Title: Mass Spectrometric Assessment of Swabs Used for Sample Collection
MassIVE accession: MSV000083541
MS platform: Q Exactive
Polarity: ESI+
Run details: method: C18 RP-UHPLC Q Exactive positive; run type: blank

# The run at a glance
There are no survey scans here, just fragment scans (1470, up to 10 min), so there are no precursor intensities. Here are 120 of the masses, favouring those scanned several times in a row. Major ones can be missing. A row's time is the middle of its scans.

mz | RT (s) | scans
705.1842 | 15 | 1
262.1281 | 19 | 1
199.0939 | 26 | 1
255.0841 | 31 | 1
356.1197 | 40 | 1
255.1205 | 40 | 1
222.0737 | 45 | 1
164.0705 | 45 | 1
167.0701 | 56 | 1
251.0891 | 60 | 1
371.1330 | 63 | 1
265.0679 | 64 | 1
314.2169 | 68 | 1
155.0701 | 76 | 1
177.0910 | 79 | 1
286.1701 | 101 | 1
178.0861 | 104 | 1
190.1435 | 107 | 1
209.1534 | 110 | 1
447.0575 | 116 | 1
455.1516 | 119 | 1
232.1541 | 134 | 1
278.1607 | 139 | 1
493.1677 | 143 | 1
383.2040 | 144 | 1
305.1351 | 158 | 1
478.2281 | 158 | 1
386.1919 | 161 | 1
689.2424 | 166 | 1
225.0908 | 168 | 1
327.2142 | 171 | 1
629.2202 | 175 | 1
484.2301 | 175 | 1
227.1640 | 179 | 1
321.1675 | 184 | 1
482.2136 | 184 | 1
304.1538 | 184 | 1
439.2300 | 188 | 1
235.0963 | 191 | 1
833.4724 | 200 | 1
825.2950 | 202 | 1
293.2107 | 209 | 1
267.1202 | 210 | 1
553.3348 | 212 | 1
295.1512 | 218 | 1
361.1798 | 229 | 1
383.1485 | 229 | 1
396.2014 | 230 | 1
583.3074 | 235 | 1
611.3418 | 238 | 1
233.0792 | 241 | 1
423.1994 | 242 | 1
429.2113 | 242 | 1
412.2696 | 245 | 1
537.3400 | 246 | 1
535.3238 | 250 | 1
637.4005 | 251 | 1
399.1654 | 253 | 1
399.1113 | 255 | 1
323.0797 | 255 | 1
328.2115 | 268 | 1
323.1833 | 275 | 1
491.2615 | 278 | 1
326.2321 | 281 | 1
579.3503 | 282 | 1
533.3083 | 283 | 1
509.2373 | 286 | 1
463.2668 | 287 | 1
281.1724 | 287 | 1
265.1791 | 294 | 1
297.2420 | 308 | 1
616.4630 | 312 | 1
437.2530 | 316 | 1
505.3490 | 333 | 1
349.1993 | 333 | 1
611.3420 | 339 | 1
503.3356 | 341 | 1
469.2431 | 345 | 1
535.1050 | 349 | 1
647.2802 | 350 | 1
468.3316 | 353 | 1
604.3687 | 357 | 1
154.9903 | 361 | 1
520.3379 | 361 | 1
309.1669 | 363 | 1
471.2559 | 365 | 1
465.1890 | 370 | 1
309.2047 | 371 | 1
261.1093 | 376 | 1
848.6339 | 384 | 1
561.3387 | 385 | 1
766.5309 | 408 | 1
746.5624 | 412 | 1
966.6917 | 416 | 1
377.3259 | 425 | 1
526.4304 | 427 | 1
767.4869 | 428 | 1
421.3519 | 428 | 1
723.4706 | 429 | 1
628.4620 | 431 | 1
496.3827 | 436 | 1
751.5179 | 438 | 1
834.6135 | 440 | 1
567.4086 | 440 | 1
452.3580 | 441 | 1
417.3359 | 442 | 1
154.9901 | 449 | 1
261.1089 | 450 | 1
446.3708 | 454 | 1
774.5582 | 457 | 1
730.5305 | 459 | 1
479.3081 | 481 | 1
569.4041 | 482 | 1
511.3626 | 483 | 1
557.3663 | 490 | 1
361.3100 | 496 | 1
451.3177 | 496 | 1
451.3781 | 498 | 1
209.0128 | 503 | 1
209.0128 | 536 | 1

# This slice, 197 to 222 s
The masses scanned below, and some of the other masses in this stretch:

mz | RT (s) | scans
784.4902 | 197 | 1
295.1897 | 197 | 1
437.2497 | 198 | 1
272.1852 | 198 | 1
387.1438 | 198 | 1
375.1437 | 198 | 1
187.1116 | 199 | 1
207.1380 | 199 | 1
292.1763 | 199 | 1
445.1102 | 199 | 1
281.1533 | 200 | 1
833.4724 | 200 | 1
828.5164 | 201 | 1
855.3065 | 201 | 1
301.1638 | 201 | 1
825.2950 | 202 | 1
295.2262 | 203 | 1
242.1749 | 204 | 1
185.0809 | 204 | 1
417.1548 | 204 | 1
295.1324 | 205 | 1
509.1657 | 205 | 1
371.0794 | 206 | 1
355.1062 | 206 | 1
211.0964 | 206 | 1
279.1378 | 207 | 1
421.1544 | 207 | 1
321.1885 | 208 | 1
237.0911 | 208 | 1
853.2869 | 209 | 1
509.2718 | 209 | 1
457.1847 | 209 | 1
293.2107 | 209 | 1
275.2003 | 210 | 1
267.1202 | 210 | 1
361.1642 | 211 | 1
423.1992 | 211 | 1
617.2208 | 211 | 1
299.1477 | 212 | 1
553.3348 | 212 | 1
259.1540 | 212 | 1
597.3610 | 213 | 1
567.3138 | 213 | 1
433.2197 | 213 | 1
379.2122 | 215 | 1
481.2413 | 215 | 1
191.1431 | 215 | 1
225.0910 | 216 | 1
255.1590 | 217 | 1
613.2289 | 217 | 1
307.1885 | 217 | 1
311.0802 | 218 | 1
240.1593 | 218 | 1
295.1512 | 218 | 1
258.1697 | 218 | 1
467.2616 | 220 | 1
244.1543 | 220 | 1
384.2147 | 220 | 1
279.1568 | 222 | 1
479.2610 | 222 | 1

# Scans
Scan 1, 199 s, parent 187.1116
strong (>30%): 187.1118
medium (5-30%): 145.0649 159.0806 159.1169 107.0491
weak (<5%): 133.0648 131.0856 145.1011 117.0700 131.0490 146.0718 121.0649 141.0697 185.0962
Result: Composition C13H15O+; not identified further.
Peak formulas, by exact mass:
187.1118 = precursor
159.1169 = C12H15+
159.0806 = C11H11O+
145.1011 = C11H13+
145.0649 = C10H9O+
141.0697 = C11H9+
133.0648 = C9H9O+
131.0856 = C10H11+
131.0490 = C9H7O+
121.0649 = C8H9O+
117.0700 = C9H9+
107.0491 = C7H7O+

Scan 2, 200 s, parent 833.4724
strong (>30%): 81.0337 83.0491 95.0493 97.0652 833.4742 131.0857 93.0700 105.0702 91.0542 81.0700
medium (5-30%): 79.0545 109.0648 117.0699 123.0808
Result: Tentatively OCCOCCOCCOCCOCCOCCOCCOCCOCCOCCOCCOCCOCCOCCOCCOCCOCCOCCO (C36H74O19, [M+Na]+). This ion alone may not settle the call.
Peak formulas, by exact mass:
833.4742 = precursor
131.0857 = C10H11+
123.0808 = C8H11O+
117.0699 = C9H9+
109.0648 = C7H9O+
105.0702 = C8H9+
97.0652 = C6H9O+
95.0493 = C6H7O+
93.0700 = C7H9+
91.0542 = C7H7+
83.0491 = C5H7O+
81.0700 = C6H9+
81.0337 = C5H5O+
79.0545 = C6H7+

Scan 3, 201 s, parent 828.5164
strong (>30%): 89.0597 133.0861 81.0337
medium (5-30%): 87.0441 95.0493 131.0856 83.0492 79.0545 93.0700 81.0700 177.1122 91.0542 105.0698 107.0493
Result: Appears at about the same time as scan 2, and the two masses fit one molecule, C36H74O19, as [M+Na]+ there and [M+NH4]+ here. Tentatively OCCOCCOCCOCCOCCOCCOCCOCCOCCOCCOCCOCCOCCOCCOCCOCCOCCOCCO (C36H74O19, [M+NH4]+). Likely class: Organooxygen compounds. A better scan would help confirm this.
Peak formulas, by exact mass:
177.1122 = C8H17O4+
133.0861 = C6H13O3+
131.0856 = C10H11+
107.0493 = C7H7O+
105.0698 = C8H9+
95.0493 = C6H7O+
93.0700 = C7H9+
91.0542 = C7H7+
89.0597 = C4H9O2+
87.0441 = C4H7O2+
83.0492 = C5H7O+
81.0700 = C6H9+
81.0337 = C5H5O+
79.0545 = C6H7+
Candidates for C36H74O19 [M+NH4]+, with the chance of each:
OCCOCCOCCOCCOCCOCCOCCOCCOCCOCCOCCOCCOCCOCCOCCOCCOCCOCCO, p=64%
other, p=36%

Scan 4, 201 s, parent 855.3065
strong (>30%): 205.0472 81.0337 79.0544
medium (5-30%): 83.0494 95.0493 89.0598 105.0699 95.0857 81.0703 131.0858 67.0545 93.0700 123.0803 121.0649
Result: By mass alone: 131.0858 C10H11+, 123.0803 C8H11O+, 121.0649 C8H9O+, 105.0699 C8H9+, 95.0857 C7H11+, 95.0493 C6H7O+, 93.0700 C7H9+, 89.0598 C4H9O2+, 83.0494 C5H7O+, 81.0703 C6H9+, 81.0337 C5H5O+, 79.0544 C6H7+, 67.0545 C5H7+. Often a marker: 89.0598 (polyethylene glycol unit); isomers are possible.

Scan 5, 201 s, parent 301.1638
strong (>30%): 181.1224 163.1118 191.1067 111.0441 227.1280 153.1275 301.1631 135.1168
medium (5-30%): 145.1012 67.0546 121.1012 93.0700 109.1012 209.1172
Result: Ion formula probably C15H25O6+.
Peak formulas, by exact mass:
301.1631 = precursor
227.1280 = C12H19O4+
209.1172 = C12H17O3+
191.1067 = C12H15O2+
181.1224 = C11H17O2+
163.1118 = C11H15O+
153.1275 = C10H17O+
145.1012 = C11H13+
135.1168 = C10H15+
121.1012 = C9H13+
111.0441 = C6H7O2+
109.1012 = C8H13+
93.0700 = C7H9+
67.0546 = C5H7+

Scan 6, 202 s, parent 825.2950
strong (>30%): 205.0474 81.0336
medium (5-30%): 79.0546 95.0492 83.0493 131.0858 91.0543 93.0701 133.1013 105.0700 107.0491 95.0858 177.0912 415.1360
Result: By mass alone: 133.1013 C10H13+, 131.0858 C10H11+, 107.0491 C7H7O+, 105.0700 C8H9+, 95.0858 C7H11+, 95.0492 C6H7O+, 93.0701 C7H9+, 91.0543 C7H7+, 83.0493 C5H7O+, 81.0336 C5H5O+, 79.0546 C6H7+. Often a marker: 91.0543 (benzyl or tropylium); isomers are possible.

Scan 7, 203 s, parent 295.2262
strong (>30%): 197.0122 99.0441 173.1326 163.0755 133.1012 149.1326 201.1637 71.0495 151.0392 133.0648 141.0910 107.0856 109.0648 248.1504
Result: Ion C18H31O3+, likely [M+H]+ of C18H30O3; structure open.
Peak formulas, by exact mass:
201.1637 = C15H21+
149.1326 = C11H17+
141.0910 = C8H13O2+
133.1012 = C10H13+
133.0648 = C9H9O+
109.0648 = C7H9O+
107.0856 = C8H11+
99.0441 = C5H7O2+
71.0495 = C4H7O+

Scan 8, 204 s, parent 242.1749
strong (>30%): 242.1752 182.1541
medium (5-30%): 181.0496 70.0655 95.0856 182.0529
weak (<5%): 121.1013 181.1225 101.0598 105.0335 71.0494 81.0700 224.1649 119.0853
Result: Ion C13H24NO3+, likely [M+H]+ of C13H23NO3; structure open.
Peak formulas, by exact mass:
242.1752 = precursor
224.1649 = C13H22NO2+
182.1541 = C11H20NO+
181.1225 = C11H17O2+
121.1013 = C9H13+
119.0853 = C9H11+
105.0335 = C7H5O+
101.0598 = C5H9O2+
95.0856 = C7H11+
81.0700 = C6H9+
71.0494 = C4H7O+
70.0655 = C4H8N+

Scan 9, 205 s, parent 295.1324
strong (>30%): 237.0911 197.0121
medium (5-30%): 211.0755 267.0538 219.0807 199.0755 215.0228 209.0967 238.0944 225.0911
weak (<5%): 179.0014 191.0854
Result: Ion C19H19O3+, likely [M+H]+ of C19H18O3; structure open.
Peak formulas, by exact mass:
237.0911 = C16H13O2+
225.0911 = C15H13O2+
219.0807 = C16H11O+
211.0755 = C14H11O2+
209.0967 = C15H13O+
199.0755 = C13H11O2+
191.0854 = C15H11+
Candidates for C19H18O3 [M+H]+, with the chance of each:
O=C1C=CCCc2ccc(O)c(c2)-c2cc(ccc2O)CC1, p=14%
O=C1C=CCCCc2ccc(O)c(c2)-c2cc(ccc2O)C1, p=8%
O=C1C=CCc2ccc(O)c(c2)-c2cc(ccc2O)CCC1, p=3%
other, p=75%

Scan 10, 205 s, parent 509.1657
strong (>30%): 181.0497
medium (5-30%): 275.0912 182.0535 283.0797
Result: Ion C24H29O12+, likely [M+H]+ of C24H28O12; structure open.
Peak formulas, by exact mass:
275.0912 = C15H15O5+
181.0497 = C9H9O4+

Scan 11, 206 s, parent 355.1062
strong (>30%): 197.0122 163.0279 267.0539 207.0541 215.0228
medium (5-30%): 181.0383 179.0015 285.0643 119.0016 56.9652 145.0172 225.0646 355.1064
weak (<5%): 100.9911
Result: Reads as metal adduct ion.

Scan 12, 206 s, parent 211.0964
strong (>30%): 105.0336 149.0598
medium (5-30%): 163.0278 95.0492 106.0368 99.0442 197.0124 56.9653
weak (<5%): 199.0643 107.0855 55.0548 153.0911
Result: Ion C11H15O4+, likely [M+H]+ of C11H14O4; structure open. Likely class: Benzene and substituted derivatives.
Peak formulas, by exact mass:
153.0911 = C9H13O2+
149.0598 = C9H9O2+
107.0855 = C8H11+
105.0336 = C7H5O+
99.0442 = C5H7O2+
95.0492 = C6H7O+
55.0548 = C4H7+
Candidates for C11H14O4 [M+H]+, with the chance of each:
2-(2-Hydroxyethoxy)ethyl benzoate, O=C(OCCOCCO)c1ccccc1, p=37%
other, p=63%

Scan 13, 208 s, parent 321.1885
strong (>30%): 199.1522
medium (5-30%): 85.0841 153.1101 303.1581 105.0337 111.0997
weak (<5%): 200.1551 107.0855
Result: Ranked ion formulas (unconfirmed): C19H29O2S+, score 0.13.

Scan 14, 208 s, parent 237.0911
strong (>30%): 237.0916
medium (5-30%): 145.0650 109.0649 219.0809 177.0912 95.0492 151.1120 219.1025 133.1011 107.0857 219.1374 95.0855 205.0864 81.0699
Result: Composition C16H13O2+; not identified further.

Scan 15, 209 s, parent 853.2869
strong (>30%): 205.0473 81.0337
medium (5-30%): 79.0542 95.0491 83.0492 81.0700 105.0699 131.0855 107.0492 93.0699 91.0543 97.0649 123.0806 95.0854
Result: By mass alone: 131.0855 C10H11+, 123.0806 C8H11O+, 107.0492 C7H7O+, 105.0699 C8H9+, 97.0649 C6H9O+, 95.0854 C7H11+, 95.0491 C6H7O+, 93.0699 C7H9+, 91.0543 C7H7+, 83.0492 C5H7O+, 81.0700 C6H9+, 81.0337 C5H5O+, 79.0542 C6H7+.

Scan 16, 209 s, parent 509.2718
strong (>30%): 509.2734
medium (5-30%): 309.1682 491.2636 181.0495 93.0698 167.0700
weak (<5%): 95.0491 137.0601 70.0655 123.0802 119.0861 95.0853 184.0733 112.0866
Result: By mass alone: 137.0601 C8H9O2+, 123.0802 C8H11O+, 119.0861 C9H11+, 112.0866 C5H10N3+, 95.0853 C7H11+, 95.0491 C6H7O+, 93.0698 C7H9+, 70.0655 C4H8N+. Often a marker: 70.0655 (proline immonium); isomers are possible.

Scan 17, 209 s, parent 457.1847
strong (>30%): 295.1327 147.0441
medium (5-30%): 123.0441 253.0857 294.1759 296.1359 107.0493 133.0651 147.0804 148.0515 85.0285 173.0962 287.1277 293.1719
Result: Composition C25H29O8+; not identified further.
Peak formulas, by exact mass:
295.1327 = C19H19O3+
287.1277 = C17H19O4+
253.0857 = C16H13O3+
173.0962 = C12H13O+
147.0804 = C10H11O+
147.0441 = C9H7O2+
133.0651 = C9H9O+
123.0441 = C7H7O2+
107.0493 = C7H7O+
85.0285 = C4H5O2+

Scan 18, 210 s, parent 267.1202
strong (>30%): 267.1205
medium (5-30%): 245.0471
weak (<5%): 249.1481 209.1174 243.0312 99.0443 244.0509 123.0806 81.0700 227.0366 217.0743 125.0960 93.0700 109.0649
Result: Ion formula probably C12H20NaO5+. This ion alone may not settle the call.

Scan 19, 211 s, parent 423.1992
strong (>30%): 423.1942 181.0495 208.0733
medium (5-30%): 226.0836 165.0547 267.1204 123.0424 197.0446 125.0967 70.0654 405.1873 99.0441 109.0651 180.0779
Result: By mass alone: 125.0967 C8H13O+, 109.0651 C7H9O+, 99.0441 C5H7O2+, 70.0654 C4H8N+. Often a marker: 70.0654 (proline immonium); isomers are possible.

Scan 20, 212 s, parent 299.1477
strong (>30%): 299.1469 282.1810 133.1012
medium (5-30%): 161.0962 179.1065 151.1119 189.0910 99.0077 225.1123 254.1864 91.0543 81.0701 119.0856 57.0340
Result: Losses from the precursor: C6H12O6 to 119.0856. By mass alone: 151.1119 C10H15O+, 133.1012 C10H13+, 119.0856 C9H11+, 99.0077 C4H3O3+, 91.0543 C7H7+, 81.0701 C6H9+, 57.0340 C3H5O+. Often a marker: 91.0543 (benzyl or tropylium); isomers are possible.

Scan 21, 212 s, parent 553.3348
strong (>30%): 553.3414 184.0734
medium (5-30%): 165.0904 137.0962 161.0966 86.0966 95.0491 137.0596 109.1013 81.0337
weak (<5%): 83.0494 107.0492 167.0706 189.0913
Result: By mass alone: 167.0706 C9H11O3+, 137.0962 C9H13O+, 109.1013 C8H13+, 107.0492 C7H7O+, 95.0491 C6H7O+, 86.0966 C5H12N+, 83.0494 C5H7O+, 81.0337 C5H5O+.

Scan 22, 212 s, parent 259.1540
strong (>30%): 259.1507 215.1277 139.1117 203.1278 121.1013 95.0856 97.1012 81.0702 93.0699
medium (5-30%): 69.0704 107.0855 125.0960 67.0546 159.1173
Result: Losses from the precursor: C6H10O5 to 97.1012. Ranked ion formulas (unconfirmed): C13H23O5+, score 0.81. Top candidate: [M+H]+ of C13H22O5. If C13H23O5+: peaks explained: 215.1277 C11H19O4+, 203.1278 C10H19O4+, 159.1173 C12H15+, 139.1117 C9H15O+, 125.0960 C8H13O+, 121.1013 C9H13+, 107.0855 C8H11+, 97.1012 C7H13+, 95.0856 C7H11+, 93.0699 C7H9+, 81.0702 C6H9+, 69.0704 C5H9+, 67.0546 C5H7+.

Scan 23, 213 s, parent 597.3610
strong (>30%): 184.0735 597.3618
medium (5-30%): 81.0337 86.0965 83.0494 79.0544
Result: By mass alone: 86.0965 C5H12N+, 83.0494 C5H7O+, 81.0337 C5H5O+, 79.0544 C6H7+.

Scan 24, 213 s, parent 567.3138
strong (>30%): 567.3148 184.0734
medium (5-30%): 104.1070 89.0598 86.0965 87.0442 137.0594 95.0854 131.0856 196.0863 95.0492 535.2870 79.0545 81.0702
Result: By mass alone: 131.0856 C10H11+, 104.1070 C5H14NO+, 95.0854 C7H11+, 95.0492 C6H7O+, 89.0598 C4H9O2+, 87.0442 C4H7O2+, 86.0965 C5H12N+, 81.0702 C6H9+, 79.0545 C6H7+. Often a marker: 104.1070 (choline), 89.0598 (polyethylene glycol unit); isomers are possible.

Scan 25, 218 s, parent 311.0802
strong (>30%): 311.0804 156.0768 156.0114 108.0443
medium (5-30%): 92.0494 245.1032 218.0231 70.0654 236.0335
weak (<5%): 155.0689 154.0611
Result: C12H14N4O4S, seen as [M+H]+. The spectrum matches Sulfadimethoxine, COc1cc(NS(=O)(=O)c2ccc(N)cc2)nc(OC)n1 (MSI level 2). Could also be Sulfadoxine (COc1ncnc(NS(=O)(=O)c2ccc(N)cc2)c1OC). Belongs to Benzenoids > Benzene and substituted derivatives.
Peak formulas, by exact mass:
311.0804 = precursor
245.1032 = C12H13N4O2+
218.0231 = C6H8N3O4S+
156.0768 = C6H10N3O2+
156.0114 = C6H6NO2S+
154.0611 = C6H8N3O2+
108.0443 = C6H6NO+
92.0494 = C6H6N+

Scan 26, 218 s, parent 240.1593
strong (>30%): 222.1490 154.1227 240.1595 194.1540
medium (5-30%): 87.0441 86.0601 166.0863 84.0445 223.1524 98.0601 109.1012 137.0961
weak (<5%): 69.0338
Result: Ion C13H22NO3+, likely [M+H]+ of C13H21NO3; structure open.
Peak formulas, by exact mass:
240.1595 = precursor
222.1490 = C13H20NO2+
194.1540 = C12H20NO+
166.0863 = C9H12NO2+
154.1227 = C9H16NO+
137.0961 = C9H13O+
109.1012 = C8H13+
98.0601 = C5H8NO+
87.0441 = C4H7O2+
86.0601 = C4H8NO+
84.0445 = C4H6NO+
69.0338 = C4H5O+

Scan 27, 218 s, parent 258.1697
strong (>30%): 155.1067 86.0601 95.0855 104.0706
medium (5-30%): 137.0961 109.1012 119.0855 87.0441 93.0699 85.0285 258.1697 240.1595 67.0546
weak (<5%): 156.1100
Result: Ion C13H24NO4+, likely [M+H]+ of C13H23NO4; structure open.
Peak formulas, by exact mass:
258.1697 = precursor
240.1595 = C13H22NO3+
155.1067 = C9H15O2+
137.0961 = C9H13O+
119.0855 = C9H11+
109.1012 = C8H13+
104.0706 = C4H10NO2+
95.0855 = C7H11+
93.0699 = C7H9+
87.0441 = C4H7O2+
86.0601 = C4H8NO+
85.0285 = C4H5O2+
67.0546 = C5H7+

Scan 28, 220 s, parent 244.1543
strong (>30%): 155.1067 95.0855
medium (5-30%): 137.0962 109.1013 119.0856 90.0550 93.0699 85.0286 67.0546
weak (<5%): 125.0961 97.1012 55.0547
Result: Composition C12H22NO4+; not identified further.
Peak formulas, by exact mass:
155.1067 = C9H15O2+
137.0962 = C9H13O+
125.0961 = C8H13O+
119.0856 = C9H11+
109.1013 = C8H13+
97.1012 = C7H13+
95.0855 = C7H11+
93.0699 = C7H9+
90.0550 = C3H8NO2+
85.0286 = C4H5O2+
67.0546 = C5H7+
55.0547 = C4H7+

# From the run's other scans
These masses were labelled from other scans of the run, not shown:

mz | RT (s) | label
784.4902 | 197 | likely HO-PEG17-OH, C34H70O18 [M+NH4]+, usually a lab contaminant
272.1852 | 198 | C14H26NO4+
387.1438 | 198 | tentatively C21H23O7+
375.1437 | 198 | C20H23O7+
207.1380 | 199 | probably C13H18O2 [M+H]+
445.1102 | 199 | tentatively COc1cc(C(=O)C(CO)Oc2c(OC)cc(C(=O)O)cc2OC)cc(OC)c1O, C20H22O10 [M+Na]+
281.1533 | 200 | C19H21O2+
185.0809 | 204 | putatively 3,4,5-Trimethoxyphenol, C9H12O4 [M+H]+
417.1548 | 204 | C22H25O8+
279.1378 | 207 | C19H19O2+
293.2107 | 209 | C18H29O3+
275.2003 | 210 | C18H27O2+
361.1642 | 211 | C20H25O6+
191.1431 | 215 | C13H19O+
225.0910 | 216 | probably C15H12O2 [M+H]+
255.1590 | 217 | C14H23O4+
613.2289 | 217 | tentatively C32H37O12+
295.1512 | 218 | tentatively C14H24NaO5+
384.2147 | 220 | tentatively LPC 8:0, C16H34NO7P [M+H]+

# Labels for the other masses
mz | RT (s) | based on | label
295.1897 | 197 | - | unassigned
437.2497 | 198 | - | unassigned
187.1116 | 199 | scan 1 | C13H15O+
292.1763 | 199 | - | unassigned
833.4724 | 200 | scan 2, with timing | probably [M+Na]+ of the molecule that gives 828.5164 (C36H74O19), usually a lab contaminant
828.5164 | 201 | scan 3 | tentatively OCCOCCOCCOCCOCCOCCOCCOCCOCCOCCOCCOCCOCCOCCOCCOCCOCCOCCO, C36H74O19 [M+NH4]+, usually a lab contaminant
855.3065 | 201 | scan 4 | unassigned
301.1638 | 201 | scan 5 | tentatively C15H25O6+
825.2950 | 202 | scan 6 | unassigned
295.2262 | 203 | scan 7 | probably C18H30O3 [M+H]+
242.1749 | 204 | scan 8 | probably C13H23NO3 [M+H]+
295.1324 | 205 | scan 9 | probably C19H18O3 [M+H]+
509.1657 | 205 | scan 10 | probably C24H28O12 [M+H]+
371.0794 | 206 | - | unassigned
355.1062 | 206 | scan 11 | probably a metal adduct ion
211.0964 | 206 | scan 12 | probably C11H14O4 [M+H]+
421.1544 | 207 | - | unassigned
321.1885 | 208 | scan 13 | unassigned
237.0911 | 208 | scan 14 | probably C16H13O2+
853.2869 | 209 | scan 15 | unassigned
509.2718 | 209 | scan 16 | unassigned
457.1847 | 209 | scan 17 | C25H29O8+
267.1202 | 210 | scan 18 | tentatively C12H20NaO5+
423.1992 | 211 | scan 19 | unassigned
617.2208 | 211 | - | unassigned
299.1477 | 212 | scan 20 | unassigned
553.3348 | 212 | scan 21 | unassigned
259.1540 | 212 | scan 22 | unassigned
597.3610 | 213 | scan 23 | unassigned
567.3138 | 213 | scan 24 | unassigned
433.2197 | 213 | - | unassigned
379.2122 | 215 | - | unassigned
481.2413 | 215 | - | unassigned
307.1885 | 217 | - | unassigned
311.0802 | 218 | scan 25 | putatively Sulfadimethoxine or an isomer, C12H14N4O4S [M+H]+, often an added standard
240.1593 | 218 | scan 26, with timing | probably [M+H-H2O]+ of the molecule that gives 258.1697 (C13H23NO4)
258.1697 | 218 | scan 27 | probably C13H23NO4 [M+H]+
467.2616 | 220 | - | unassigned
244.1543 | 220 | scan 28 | C12H22NO4+
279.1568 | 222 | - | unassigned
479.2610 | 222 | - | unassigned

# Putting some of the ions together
- At 201 s, 2 masses probably come from one molecule, tentatively OCCOCCOCCOCCOCCOCCOCCOCCOCCOCCOCCOCCOCCOCCOCCOCCOCCOCCO (C36H74O19), usually a lab contaminant: 828.5164 [M+NH4]+ and 833.4724 [M+Na]+.
- At 218 s, 2 masses probably come from one molecule, C13H23NO4: 258.1697 [M+H]+ and 240.1593 [M+H-H2O]+.